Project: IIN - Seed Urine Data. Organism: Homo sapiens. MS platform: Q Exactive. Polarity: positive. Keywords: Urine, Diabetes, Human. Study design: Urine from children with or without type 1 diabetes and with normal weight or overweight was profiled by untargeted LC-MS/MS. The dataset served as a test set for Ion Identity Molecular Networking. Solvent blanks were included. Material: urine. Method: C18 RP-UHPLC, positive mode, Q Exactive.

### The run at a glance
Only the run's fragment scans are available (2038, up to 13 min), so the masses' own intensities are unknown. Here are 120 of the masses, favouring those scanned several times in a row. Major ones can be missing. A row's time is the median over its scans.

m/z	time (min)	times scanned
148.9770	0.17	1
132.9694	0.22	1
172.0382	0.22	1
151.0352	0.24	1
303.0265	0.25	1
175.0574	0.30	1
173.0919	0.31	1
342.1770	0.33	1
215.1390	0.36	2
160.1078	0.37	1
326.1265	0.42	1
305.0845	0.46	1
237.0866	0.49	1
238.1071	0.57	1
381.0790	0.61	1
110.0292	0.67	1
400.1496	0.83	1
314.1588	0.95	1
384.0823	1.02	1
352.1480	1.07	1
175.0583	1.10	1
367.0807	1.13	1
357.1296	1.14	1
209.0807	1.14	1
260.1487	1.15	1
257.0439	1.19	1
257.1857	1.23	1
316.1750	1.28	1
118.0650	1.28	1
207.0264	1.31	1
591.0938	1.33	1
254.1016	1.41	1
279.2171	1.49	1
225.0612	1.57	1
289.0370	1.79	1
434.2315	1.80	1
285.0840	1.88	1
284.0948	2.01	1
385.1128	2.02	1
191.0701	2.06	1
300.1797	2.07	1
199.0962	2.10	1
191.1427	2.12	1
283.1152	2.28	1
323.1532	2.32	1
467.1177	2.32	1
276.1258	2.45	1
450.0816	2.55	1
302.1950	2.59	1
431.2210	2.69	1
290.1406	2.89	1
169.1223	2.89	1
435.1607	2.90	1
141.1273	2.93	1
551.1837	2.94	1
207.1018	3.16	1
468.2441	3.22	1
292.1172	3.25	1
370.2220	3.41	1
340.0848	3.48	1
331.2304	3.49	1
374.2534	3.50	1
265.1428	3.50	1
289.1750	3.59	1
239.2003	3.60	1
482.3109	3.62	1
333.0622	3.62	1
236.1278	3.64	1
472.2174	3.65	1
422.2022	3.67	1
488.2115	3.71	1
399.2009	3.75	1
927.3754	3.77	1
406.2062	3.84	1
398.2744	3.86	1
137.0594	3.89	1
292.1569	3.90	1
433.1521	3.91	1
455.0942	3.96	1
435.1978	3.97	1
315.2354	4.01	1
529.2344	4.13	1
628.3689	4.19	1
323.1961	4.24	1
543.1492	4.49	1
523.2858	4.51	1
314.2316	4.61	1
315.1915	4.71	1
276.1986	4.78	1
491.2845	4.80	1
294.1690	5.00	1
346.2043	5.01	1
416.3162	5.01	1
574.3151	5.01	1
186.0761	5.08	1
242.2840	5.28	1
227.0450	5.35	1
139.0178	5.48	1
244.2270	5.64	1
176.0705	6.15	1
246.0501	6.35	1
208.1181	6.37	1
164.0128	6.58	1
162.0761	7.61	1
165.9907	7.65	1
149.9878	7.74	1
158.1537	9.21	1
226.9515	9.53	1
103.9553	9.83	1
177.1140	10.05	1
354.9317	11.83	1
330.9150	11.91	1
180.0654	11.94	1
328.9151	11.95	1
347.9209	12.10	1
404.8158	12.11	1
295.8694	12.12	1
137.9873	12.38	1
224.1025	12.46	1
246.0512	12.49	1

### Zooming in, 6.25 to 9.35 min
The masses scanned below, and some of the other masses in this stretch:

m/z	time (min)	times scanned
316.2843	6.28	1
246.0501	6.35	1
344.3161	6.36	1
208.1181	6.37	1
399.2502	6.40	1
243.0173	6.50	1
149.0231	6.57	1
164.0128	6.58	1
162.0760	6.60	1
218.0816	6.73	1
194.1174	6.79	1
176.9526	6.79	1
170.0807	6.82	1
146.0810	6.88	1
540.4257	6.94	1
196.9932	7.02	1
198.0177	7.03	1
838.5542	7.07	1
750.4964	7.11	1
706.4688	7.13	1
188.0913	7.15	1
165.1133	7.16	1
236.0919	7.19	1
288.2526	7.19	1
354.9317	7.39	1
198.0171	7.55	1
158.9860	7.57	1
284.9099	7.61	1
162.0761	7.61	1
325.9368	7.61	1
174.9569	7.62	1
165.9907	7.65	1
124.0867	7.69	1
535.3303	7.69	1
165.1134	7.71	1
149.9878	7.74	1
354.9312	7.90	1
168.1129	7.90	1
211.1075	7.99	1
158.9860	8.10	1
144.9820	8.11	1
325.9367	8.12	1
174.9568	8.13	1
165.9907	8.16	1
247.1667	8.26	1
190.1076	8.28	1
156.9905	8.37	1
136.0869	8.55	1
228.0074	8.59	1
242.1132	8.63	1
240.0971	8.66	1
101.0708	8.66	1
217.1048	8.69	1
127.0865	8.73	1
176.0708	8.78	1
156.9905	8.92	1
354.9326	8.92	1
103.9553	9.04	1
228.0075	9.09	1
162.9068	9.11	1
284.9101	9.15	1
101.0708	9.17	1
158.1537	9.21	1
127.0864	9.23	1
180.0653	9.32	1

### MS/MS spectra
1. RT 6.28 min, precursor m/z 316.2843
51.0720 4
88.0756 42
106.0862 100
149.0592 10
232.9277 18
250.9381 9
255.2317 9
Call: Ion C18H38NO3+, likely [M+H]+ of C18H37NO3; structure open. Likely class: Fatty Acyls.
Annotated peaks:
  88.0756 = C4H10NO+
  106.0862 = C4H12NO2+
  255.2317 = C16H31O2+

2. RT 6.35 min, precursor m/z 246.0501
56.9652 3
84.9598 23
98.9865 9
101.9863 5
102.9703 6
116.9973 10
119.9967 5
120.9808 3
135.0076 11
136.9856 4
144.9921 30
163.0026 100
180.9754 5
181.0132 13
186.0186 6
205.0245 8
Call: Formula candidates: C7H14NNaO5P+ 0.20.

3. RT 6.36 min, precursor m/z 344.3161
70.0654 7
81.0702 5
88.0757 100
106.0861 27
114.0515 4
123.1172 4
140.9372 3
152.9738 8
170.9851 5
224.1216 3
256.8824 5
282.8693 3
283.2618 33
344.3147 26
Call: Tentatively N,N-bis(2-hydroxyethyl)hexadecanamide, CCCCCCCCCCCCCCCC(=O)N(CCO)CCO or a related isomer (C20H41NO3, [M+H]+). Likely class: Fatty Acyls.
Annotated peaks:
  70.0654 = C4H8N+
  81.0702 = C6H9+
  88.0757 = C4H10NO+
  106.0861 = C4H12NO2+
  344.3147 = precursor

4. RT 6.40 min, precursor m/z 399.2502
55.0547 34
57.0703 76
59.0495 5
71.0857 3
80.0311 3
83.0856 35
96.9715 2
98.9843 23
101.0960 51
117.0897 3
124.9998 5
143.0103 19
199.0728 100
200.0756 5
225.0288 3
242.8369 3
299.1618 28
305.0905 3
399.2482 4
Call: Best structure, with high confidence: Tri(butoxyethyl)phosphate, CCCCOCCOP(=O)(OCCOCCCC)OCCOCCCC (C18H39O7P, [M+H]+). Likely class: Organic phosphoric acids and derivatives.
Chance of each structure for C18H39O7P [M+H]+:
  97% Tri(butoxyethyl)phosphate, CCCCOCCOP(=O)(OCCOCCCC)OCCOCCCC
  3% none of these
Annotated peaks:
  55.0547 = C4H7+
  57.0703 = C4H9+ from *CCCC
  59.0495 = C3H7O+
  83.0856 = C6H11+
  98.9843 = H4O4P+
  101.0960 = C6H13O+ from *CCOCCCC
  124.9998 = C2H6O4P+
  143.0103 = C2H8O5P+
  199.0728 = C6H16O5P+
  299.1618 = C12H28O6P+ from *OP(=O)(OCCOCCCC)OCCOCCCC
  399.2482 = precursor

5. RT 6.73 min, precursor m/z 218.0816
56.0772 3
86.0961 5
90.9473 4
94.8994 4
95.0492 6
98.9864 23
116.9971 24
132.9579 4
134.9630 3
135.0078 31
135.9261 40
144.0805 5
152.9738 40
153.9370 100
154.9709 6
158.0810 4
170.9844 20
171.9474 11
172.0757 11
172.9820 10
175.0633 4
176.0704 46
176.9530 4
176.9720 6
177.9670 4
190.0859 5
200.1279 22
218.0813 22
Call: Neutral losses: C2H2O to 176.0704, CH2O2 to 172.0757. Small ions: 95.0492 C6H7O+.

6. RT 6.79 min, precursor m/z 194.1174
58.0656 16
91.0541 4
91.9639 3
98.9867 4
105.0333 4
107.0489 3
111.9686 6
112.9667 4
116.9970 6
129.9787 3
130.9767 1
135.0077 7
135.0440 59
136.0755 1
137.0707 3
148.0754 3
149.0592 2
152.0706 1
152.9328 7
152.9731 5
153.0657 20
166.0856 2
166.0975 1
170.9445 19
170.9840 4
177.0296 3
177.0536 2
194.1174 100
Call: Ion formula C11H16NO2+; adduct and structure open.
Annotated peaks:
  58.0656 = C3H8N+
  91.0541 = C7H7+
  105.0333 = C7H5O+
  107.0489 = C7H7O+
  135.0440 = C8H7O2+
  148.0754 = C9H10NO+
  149.0592 = C9H9O2+
  194.1174 = precursor

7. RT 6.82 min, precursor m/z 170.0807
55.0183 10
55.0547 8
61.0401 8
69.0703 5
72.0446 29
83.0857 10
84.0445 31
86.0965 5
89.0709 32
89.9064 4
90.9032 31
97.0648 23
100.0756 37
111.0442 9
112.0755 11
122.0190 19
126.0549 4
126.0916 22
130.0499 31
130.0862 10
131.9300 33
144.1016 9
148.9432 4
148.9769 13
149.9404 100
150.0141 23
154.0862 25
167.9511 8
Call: Ion formula C8H12NO3+; adduct and structure open. A better scan would help confirm this. Much of the strong signal is not assigned to this ion.

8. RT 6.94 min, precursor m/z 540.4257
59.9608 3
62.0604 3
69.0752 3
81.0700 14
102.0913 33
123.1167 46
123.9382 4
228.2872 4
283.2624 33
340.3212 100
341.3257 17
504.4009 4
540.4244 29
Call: Ion C31H58NO6+, likely [M+H]+ of C31H57NO6; structure open. Likely class: Fatty Acyls.
Chance of each structure for C31H57NO6 [M+H]+:
  23% CCCCCCCCCCCCCCCC(=O)OCCN1C(C)(C)CC(OC(=O)CCC(=O)O)CC1(C)C (in silico)
  77% none of these
Annotated peaks:
  81.0700 = C6H9+
  102.0913 = C5H12NO+
  123.1167 = C9H15+
  283.2624 = C18H35O2+
  340.3212 = C21H42NO2+
  540.4244 = precursor

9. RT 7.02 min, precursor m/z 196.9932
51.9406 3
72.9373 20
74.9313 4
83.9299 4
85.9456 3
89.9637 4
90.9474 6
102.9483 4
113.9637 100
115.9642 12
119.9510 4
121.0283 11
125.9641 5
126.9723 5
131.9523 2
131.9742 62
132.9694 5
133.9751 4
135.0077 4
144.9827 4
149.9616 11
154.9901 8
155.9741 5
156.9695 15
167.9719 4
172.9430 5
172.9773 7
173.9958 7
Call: Likely inorganic or metal-containing ion.

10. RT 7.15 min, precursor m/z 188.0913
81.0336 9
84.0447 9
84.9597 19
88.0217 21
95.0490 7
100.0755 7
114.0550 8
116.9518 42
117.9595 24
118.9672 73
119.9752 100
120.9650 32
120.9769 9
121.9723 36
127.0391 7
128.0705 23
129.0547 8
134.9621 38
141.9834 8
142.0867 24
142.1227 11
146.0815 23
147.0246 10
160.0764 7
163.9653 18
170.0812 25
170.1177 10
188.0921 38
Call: Best ion formula, uncertain: C8H14NO4+. Much of the strong signal is not assigned to this ion.

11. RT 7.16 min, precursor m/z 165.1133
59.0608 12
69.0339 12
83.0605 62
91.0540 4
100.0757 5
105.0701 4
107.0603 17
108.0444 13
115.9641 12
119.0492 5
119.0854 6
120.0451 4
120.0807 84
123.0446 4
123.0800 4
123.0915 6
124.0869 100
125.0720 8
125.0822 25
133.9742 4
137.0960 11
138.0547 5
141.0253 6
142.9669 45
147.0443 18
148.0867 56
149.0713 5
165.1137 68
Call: Ion formula C8H13N4+; adduct and structure open.
Annotated peaks:
  59.0608 = C2H7N2+
  83.0605 = C4H7N2+
  107.0603 = C6H7N2+
  123.0915 = C7H11N2+
  124.0869 = C6H10N3+
  125.0822 = C5H9N4+
  148.0867 = C8H10N3+
  165.1137 = precursor

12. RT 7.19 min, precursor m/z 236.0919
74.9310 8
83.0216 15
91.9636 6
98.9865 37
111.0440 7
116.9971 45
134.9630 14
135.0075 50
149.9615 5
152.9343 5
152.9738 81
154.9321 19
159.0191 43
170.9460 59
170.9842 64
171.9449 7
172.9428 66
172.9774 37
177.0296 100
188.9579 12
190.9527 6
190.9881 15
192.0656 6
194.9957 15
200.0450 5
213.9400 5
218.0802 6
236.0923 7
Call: Probably not a sample metabolite as such: calcium adduct ion, CaC6H18N3O4+.

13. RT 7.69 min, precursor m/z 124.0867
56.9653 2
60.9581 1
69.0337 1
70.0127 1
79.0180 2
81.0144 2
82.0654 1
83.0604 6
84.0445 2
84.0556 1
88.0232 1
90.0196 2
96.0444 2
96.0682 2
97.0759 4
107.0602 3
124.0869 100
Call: Ion formula C6H10N3+; adduct and structure open. Likely class: Diazines.
Annotated peaks:
  82.0654 = C5H8N+
  83.0604 = C4H7N2+
  84.0556 = C3H6N3+
  97.0759 = C5H9N2+
  107.0602 = C6H7N2+
  124.0869 = precursor

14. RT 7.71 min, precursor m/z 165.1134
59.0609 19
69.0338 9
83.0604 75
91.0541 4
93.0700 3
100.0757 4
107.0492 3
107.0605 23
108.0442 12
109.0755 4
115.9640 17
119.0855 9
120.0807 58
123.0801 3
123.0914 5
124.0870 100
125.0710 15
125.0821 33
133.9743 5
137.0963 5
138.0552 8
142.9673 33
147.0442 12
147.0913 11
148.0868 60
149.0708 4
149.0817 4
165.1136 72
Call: Ion formula C8H13N4+; adduct and structure open.
Annotated peaks:
  59.0609 = C2H7N2+
  83.0604 = C4H7N2+
  107.0605 = C6H7N2+
  123.0914 = C7H11N2+
  124.0870 = C6H10N3+
  125.0821 = C5H9N4+
  148.0868 = C8H10N3+
  165.1136 = precursor

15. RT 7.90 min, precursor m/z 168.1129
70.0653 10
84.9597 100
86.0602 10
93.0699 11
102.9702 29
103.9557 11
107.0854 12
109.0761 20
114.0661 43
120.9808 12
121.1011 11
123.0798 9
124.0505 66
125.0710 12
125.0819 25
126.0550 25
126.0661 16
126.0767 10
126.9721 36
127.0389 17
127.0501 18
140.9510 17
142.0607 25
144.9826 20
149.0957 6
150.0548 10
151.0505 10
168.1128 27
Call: Ion C8H14N3O+, likely [M+H]+ of C8H13N3O; structure open.

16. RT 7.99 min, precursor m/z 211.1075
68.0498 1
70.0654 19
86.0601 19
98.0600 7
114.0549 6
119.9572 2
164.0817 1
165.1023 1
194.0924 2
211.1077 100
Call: Ion formula C10H15N2O3+; adduct and structure open. Likely class: Carboxylic acids and derivatives.
Annotated peaks:
  68.0498 = C4H6N+
  70.0654 = C4H8N+
  86.0601 = C4H8NO+
  98.0600 = C5H8NO+
  114.0549 = C5H8NO2+
  211.1077 = precursor

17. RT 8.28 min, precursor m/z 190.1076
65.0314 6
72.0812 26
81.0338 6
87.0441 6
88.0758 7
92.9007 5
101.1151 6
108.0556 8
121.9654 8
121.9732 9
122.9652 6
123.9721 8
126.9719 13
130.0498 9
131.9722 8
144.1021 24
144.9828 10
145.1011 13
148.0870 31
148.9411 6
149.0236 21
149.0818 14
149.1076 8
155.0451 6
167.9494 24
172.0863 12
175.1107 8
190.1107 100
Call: Neutral losses: CH2O2 to 144.1021. Small ions: 148.0870 C8H10N3+, 144.1021 C7H14NO2+, 130.0498 C5H8NO3+, 108.0556 C5H6N3+, 88.0758 C4H10NO+, 87.0441 C4H7O2+, 72.0812 C4H10N+.

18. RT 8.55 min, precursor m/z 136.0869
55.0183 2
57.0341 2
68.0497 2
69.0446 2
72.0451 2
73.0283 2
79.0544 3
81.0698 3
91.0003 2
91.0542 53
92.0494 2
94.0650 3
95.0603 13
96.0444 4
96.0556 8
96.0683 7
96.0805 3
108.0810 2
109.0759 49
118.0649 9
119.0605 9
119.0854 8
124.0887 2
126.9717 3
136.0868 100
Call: Ion formula C7H10N3+; adduct and structure open.
Annotated peaks:
  79.0544 = C6H7+
  81.0698 = C6H9+
  94.0650 = C6H8N+
  95.0603 = C5H7N2+
  96.0556 = C4H6N3+
  96.0805 = C6H10N+
  109.0759 = C6H9N2+
  119.0605 = C7H7N2+
  136.0868 = precursor

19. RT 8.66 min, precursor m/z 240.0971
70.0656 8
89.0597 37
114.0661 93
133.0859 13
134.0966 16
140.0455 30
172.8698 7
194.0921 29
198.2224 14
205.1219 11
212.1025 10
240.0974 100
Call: Best ion formula, uncertain: C10H14N3O4+.
Annotated peaks:
  70.0656 = C4H8N+
  89.0597 = C4H9O2+
  114.0661 = C4H8N3O+
  134.0966 = C9H12N+
  140.0455 = C5H6N3O2+
  194.0921 = C9H12N3O2+
  212.1025 = C9H14N3O3+
  240.0974 = precursor

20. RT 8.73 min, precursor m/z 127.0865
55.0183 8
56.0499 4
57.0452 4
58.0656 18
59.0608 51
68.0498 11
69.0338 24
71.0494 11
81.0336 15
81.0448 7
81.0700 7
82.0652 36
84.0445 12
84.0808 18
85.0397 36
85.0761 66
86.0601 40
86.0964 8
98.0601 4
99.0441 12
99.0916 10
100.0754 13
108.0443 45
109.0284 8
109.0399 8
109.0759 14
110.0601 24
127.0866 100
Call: Ion formula C6H11N2O+; adduct and structure open.
Annotated peaks:
  55.0183 = C3H3O+
  56.0499 = C3H6N+
  57.0452 = C2H5N2+
  58.0656 = C3H8N+
  59.0608 = C2H7N2+
  68.0498 = C4H6N+
  69.0338 = C4H5O+
  71.0494 = C4H7O+
  81.0336 = C5H5O+
  81.0448 = C4H5N2+
  82.0652 = C5H8N+
  84.0445 = C4H6NO+
  84.0808 = C5H10N+
  85.0397 = C3H5N2O+
  85.0761 = C4H9N2+
  86.0601 = C4H8NO+
  98.0601 = C5H8NO+
  99.0916 = C5H11N2+
  100.0754 = C5H10NO+
  109.0759 = C6H9N2+
  110.0601 = C6H8NO+
  127.0866 = precursor

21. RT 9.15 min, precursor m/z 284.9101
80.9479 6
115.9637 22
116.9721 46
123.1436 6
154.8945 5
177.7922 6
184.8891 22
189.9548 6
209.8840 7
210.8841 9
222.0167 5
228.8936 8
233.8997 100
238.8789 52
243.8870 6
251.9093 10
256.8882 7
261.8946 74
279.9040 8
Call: Likely inorganic or metal-containing ion.

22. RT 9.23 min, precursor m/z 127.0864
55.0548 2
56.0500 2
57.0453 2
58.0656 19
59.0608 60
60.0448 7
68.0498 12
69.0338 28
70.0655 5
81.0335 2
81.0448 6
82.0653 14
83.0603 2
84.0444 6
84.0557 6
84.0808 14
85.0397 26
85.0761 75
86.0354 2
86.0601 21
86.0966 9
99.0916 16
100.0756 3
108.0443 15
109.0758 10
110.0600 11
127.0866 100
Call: Ion formula C6H11N2O+; adduct and structure open.
Annotated peaks:
  58.0656 = C3H8N+
  59.0608 = C2H7N2+
  60.0448 = C2H6NO+
  68.0498 = C4H6N+
  69.0338 = C4H5O+
  70.0655 = C4H8N+
  81.0448 = C4H5N2+
  82.0653 = C5H8N+
  84.0444 = C4H6NO+
  84.0808 = C5H10N+
  85.0397 = C3H5N2O+
  85.0761 = C4H9N2+
  86.0601 = C4H8NO+
  99.0916 = C5H11N2+
  109.0758 = C6H9N2+
  110.0600 = C6H8NO+
  127.0866 = precursor

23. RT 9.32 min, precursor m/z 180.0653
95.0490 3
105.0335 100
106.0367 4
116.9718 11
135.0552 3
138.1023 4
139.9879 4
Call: Ion formula C9H10NO3+; adduct and structure open. Likely class: Benzene and substituted derivatives.
Annotated peaks:
  105.0335 = C7H5O+

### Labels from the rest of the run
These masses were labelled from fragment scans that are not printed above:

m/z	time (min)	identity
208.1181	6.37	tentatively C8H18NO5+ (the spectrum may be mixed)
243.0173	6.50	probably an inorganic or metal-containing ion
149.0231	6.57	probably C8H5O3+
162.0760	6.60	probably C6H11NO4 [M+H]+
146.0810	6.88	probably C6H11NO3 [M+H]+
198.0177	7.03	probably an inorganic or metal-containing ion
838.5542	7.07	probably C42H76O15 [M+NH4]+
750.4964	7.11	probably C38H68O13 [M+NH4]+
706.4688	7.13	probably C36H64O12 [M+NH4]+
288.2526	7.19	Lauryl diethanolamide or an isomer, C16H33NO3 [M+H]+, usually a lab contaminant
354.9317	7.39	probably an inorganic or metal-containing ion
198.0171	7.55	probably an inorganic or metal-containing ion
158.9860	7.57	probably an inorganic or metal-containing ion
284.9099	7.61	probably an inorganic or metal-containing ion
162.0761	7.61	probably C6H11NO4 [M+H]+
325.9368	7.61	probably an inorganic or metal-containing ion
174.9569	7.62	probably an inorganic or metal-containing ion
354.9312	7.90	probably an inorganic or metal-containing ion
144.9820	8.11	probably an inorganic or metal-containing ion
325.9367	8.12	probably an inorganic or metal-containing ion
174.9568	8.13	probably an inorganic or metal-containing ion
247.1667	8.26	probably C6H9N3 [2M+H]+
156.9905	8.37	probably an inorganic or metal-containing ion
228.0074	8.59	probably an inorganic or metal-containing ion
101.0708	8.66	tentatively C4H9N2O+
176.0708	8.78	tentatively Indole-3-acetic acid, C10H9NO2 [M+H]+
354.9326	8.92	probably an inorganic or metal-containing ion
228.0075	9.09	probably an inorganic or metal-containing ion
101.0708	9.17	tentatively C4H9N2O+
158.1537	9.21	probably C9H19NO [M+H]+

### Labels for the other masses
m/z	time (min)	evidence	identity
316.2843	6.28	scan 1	probably C18H37NO3 [M+H]+
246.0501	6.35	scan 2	not assigned
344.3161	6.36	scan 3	tentatively N,N-bis(2-hydroxyethyl)hexadecanamide or an isomer, C20H41NO3 [M+H]+, usually a lab contaminant
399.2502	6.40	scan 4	Tri(butoxyethyl)phosphate, C18H39O7P [M+H]+, usually a lab contaminant
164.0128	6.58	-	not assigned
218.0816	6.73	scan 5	not assigned
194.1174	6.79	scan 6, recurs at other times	C11H16NO2+ (perhaps background, or a peak's tail)
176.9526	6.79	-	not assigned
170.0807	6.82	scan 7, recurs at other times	probably C8H12NO3+ (the spectrum may be mixed) (perhaps background, or a peak's tail)
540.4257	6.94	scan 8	probably C31H57NO6 [M+H]+
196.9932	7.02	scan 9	probably an inorganic or metal-containing ion
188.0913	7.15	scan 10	tentatively C8H14NO4+ (the spectrum may be mixed)
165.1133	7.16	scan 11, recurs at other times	C8H13N4+ (perhaps background, or a peak's tail)
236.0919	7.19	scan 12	probably a calcium adduct ion
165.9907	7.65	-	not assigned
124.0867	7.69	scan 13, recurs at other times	C6H10N3+ (perhaps background, or a peak's tail)
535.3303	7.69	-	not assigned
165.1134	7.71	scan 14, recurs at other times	C8H13N4+ (perhaps background, or a peak's tail)
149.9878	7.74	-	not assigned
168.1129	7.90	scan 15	probably C8H13N3O [M+H]+
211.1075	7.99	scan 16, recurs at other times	C10H15N2O3+ (perhaps background, or a peak's tail)
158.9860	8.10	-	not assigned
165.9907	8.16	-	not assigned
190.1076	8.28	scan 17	not assigned
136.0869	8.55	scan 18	C7H10N3+
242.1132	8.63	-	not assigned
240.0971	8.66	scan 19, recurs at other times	tentatively C10H14N3O4+ (perhaps background, or a peak's tail)
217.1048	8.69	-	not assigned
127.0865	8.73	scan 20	C6H11N2O+
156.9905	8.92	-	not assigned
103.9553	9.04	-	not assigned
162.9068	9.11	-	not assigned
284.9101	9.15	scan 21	probably an inorganic or metal-containing ion
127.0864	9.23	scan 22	C6H11N2O+
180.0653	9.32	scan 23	C9H10NO3+